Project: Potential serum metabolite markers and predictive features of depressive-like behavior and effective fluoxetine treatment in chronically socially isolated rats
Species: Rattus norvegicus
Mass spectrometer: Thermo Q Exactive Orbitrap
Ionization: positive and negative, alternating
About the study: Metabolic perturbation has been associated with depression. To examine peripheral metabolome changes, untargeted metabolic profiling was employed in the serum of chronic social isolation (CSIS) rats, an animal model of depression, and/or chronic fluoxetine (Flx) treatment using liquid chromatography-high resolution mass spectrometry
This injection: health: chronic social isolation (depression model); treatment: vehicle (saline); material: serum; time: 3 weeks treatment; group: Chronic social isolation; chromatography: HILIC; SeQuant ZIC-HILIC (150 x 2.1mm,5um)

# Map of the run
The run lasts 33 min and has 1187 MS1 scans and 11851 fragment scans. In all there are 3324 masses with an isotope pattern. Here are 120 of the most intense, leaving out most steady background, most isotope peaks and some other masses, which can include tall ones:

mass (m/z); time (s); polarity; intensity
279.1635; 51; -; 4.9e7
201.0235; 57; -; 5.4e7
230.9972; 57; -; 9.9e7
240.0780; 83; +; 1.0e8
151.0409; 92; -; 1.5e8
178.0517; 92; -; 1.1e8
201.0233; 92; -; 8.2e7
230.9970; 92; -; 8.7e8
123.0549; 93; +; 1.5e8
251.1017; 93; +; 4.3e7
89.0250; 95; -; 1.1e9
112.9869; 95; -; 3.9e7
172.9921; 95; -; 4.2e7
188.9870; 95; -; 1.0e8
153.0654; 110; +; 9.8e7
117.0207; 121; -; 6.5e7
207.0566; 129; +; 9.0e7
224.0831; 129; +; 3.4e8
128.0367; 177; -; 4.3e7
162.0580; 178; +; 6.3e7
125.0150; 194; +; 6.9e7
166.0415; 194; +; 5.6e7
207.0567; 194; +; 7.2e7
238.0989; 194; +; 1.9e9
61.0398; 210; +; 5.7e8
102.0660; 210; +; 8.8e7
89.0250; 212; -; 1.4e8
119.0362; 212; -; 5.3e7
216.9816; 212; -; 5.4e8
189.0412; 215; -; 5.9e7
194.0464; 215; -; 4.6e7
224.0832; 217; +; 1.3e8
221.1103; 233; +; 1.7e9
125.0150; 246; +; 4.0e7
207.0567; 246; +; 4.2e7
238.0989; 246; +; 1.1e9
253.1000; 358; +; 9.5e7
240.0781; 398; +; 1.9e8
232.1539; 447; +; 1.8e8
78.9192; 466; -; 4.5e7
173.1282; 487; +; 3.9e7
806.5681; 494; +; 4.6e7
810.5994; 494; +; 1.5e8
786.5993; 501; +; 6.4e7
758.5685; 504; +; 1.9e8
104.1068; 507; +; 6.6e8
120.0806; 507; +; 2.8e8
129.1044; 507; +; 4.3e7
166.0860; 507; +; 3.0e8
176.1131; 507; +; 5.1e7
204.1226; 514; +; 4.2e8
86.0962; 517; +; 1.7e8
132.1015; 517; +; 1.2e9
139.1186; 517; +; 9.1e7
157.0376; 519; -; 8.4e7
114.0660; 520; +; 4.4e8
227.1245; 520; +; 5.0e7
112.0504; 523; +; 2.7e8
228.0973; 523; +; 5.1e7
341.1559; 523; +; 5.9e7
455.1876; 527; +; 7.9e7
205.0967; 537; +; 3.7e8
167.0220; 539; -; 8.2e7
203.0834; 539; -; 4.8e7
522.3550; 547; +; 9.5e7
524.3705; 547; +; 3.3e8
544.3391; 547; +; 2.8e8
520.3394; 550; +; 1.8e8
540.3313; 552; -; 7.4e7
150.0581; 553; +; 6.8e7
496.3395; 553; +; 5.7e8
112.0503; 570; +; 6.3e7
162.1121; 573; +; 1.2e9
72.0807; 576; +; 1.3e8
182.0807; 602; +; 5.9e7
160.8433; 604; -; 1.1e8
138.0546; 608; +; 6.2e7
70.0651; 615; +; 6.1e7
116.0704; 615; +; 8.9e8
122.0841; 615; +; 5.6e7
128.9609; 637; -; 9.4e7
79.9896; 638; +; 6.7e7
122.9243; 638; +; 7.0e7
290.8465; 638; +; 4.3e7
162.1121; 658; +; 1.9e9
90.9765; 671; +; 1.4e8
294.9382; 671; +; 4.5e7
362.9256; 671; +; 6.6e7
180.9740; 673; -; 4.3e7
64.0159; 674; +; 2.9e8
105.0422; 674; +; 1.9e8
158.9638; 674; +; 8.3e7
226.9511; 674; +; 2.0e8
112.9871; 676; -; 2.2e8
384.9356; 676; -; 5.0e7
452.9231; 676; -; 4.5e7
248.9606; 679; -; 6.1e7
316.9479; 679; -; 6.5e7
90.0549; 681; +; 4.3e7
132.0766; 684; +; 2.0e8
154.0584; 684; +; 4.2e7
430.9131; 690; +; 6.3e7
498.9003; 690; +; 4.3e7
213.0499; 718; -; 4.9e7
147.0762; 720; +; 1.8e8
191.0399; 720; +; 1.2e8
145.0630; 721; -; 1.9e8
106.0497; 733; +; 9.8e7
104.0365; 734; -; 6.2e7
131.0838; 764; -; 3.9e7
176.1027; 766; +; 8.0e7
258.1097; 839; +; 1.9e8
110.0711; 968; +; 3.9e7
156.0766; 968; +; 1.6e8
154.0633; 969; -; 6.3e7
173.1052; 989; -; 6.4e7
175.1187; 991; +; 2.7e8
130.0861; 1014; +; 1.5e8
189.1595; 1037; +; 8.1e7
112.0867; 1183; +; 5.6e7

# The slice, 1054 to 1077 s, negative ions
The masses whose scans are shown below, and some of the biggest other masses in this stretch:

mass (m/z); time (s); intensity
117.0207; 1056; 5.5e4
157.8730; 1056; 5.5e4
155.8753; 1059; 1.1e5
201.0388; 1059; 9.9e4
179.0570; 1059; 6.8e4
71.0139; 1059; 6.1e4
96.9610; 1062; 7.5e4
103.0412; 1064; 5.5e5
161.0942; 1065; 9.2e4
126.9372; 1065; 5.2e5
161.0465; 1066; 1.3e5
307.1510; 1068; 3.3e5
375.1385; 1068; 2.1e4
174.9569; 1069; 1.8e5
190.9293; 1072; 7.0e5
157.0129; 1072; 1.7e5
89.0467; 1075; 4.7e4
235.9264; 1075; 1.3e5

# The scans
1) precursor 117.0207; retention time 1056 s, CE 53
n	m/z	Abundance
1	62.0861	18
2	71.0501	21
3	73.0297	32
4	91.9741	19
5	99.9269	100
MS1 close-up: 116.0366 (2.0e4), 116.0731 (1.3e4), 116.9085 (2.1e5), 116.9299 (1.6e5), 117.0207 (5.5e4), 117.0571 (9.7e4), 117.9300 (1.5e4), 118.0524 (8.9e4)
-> Unassigned. The spectrum may be mixed.

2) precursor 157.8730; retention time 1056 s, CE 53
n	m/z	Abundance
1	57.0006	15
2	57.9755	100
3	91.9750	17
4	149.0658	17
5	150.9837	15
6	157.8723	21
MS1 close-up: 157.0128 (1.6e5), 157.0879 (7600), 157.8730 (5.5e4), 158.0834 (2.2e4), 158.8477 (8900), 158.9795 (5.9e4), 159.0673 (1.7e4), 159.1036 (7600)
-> Reads as inorganic or metal-containing ion. Confidence 0.65.

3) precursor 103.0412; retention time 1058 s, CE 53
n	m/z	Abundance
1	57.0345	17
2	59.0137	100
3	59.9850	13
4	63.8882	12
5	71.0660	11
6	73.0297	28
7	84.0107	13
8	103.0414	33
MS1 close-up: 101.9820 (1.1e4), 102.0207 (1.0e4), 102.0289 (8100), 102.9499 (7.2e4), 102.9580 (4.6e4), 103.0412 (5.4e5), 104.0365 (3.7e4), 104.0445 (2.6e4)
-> No annotation.

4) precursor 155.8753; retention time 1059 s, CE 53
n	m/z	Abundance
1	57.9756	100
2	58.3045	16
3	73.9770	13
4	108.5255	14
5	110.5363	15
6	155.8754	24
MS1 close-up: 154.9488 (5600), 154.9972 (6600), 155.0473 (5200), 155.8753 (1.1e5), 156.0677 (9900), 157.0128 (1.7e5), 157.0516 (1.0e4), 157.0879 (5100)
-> Reads as inorganic or metal-containing ion. This scan alone may not settle the call. Confidence 0.78.

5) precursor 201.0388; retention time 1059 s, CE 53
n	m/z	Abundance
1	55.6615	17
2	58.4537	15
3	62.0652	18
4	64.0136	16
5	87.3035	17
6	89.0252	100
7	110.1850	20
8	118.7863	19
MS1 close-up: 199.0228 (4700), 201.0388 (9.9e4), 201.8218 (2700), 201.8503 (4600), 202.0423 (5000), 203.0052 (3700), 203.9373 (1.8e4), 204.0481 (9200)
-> Tentative composition C7H6N4NaO2-. This ion alone may not settle the call. Much of the strong signal is not assigned to this ion.

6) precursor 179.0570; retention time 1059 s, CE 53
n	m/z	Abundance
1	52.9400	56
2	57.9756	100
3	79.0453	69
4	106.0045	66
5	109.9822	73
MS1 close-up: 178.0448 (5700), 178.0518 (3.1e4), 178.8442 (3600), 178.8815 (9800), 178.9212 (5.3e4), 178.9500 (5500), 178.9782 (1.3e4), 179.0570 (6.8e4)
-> Tentative composition C7H7N4O2-. Much of the strong signal is not assigned to this ion. The spectrum may be mixed.

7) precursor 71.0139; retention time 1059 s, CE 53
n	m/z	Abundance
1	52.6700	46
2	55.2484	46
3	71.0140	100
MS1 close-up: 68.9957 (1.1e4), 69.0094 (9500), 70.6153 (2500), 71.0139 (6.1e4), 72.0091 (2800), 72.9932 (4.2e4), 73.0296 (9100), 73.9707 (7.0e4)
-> Tentative composition C3H3O2-. May be an in-source fragment.

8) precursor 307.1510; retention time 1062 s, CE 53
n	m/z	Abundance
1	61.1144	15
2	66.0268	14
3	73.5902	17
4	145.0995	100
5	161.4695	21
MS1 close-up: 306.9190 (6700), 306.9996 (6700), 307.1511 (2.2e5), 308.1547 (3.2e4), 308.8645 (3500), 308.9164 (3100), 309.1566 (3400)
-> Ion C12H23N2O7-, likely [M-H]- of C12H24N2O7; structure open. This scan alone may not settle the call. Confidence 0.73.
Fragment ions:
  145.0995: C6H13N2O2- (loss of C6H10O5)
Candidates for C12H24N2O7 [M-H]-, with the chance of each:
  fructosyl-lysine, NC(CCCCNCC(=O)C(O)C(O)C(O)CO)C(=O)O 44%
  NCCCCC(NC1OC(CO)C(O)C(O)C1O)C(=O)O 7%
  NCCCCC(NCC1(O)OCC(O)C(O)C1O)C(=O)O 7%
  e-Fructoselysine, NC(CCCCNCC1(O)OC(CO)C(O)C1O)C(=O)O 4%
  something else 38%

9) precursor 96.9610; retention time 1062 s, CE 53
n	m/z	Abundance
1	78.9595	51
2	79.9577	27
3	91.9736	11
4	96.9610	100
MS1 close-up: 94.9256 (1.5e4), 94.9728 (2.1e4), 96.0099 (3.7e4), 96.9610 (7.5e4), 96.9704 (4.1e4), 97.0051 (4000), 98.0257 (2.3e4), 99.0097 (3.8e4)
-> Reads as inorganic or metal-containing ion. This scan alone may not settle the call. Confidence 0.78.

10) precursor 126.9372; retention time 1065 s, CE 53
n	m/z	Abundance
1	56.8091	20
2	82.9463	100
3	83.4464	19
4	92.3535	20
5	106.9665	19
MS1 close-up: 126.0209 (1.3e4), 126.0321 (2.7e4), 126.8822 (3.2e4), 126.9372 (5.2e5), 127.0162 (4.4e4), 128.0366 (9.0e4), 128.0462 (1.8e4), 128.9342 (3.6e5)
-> Reads as inorganic or metal-containing ion. This scan alone may not settle the call. Confidence 0.78.

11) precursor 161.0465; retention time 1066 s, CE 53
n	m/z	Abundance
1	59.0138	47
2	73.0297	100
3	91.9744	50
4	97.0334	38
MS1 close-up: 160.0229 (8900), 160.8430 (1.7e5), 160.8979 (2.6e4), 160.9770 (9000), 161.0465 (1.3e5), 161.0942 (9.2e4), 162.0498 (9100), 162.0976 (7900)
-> Tentative composition C6H9O5-. Confidence 0.60. The spectrum may be mixed.
Fragment ions:
  59.0138: C2H3O2- (loss of C4H6O3)
  73.0297: C3H5O2- (loss of C3H4O3)

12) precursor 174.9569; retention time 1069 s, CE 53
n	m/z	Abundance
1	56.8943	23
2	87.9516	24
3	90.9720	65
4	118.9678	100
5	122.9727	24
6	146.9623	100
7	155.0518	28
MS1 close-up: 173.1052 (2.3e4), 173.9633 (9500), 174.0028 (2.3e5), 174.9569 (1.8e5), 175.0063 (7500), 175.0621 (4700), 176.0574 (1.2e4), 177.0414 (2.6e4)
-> Probably not a sample metabolite as such: calcium adduct ion, CaC3H3O6-. Confidence 0.89.

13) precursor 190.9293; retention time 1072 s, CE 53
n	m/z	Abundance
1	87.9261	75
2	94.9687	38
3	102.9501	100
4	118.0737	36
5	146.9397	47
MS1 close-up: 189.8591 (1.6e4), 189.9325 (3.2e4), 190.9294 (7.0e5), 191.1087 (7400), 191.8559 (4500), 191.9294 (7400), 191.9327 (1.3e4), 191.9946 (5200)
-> Reads as inorganic or metal-containing ion. Confidence 0.65.

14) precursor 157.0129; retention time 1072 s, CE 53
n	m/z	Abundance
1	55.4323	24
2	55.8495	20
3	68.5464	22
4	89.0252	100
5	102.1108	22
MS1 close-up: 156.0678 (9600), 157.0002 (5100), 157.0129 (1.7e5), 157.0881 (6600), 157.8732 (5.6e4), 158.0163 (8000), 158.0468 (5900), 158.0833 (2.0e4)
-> Tentative composition C5H2N4NaO-. This ion alone may not settle the call. Much of the strong signal is not assigned to this ion.

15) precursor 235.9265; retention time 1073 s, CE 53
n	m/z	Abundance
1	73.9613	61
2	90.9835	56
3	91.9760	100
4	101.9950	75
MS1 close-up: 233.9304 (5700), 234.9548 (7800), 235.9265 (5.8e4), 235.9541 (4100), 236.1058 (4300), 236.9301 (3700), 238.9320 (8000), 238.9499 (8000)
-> Reads as inorganic or metal-containing ion. Confidence 0.65.

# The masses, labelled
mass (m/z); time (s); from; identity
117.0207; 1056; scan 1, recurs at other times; not assigned (perhaps background, or a peak's tail)
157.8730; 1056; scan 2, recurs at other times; probably an inorganic or metal-containing ion (perhaps background, or a peak's tail)
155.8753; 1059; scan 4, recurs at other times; probably an inorganic or metal-containing ion (perhaps background, or a peak's tail)
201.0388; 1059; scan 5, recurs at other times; tentatively C7H6N4NaO2- (the spectrum may be mixed) (perhaps background, or a peak's tail)
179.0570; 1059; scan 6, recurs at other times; tentatively C7H7N4O2- (the spectrum may be mixed) (perhaps background, or a peak's tail)
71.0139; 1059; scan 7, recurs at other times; tentatively C3H3O2- (perhaps background, or a peak's tail)
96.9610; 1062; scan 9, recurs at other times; probably an inorganic or metal-containing ion (perhaps background, or a peak's tail)
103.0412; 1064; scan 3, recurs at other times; not assigned (perhaps background, or a peak's tail)
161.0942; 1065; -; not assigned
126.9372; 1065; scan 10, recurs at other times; probably an inorganic or metal-containing ion (perhaps background, or a peak's tail)
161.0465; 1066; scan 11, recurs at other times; tentatively C6H9O5- (the spectrum may be mixed) (perhaps background, or a peak's tail)
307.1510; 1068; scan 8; probably C12H24N2O7 [M-H]-
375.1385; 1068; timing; probably [M-H+HCOONa]- of the molecule that gives 307.1510 (C12H24N2O7)
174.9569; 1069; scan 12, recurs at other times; probably a calcium adduct ion (perhaps background, or a peak's tail)
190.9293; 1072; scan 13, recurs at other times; probably an inorganic or metal-containing ion (perhaps background, or a peak's tail)
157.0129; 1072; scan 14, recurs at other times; tentatively C5H2N4NaO- (the spectrum may be mixed) (perhaps background, or a peak's tail)
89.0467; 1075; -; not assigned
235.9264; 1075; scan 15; probably an inorganic or metal-containing ion

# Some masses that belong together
- At 1068 s, 2 masses probably come from one molecule, C12H24N2O7: 307.1510 [M-H]- and 375.1385 [M-H+HCOONa]-.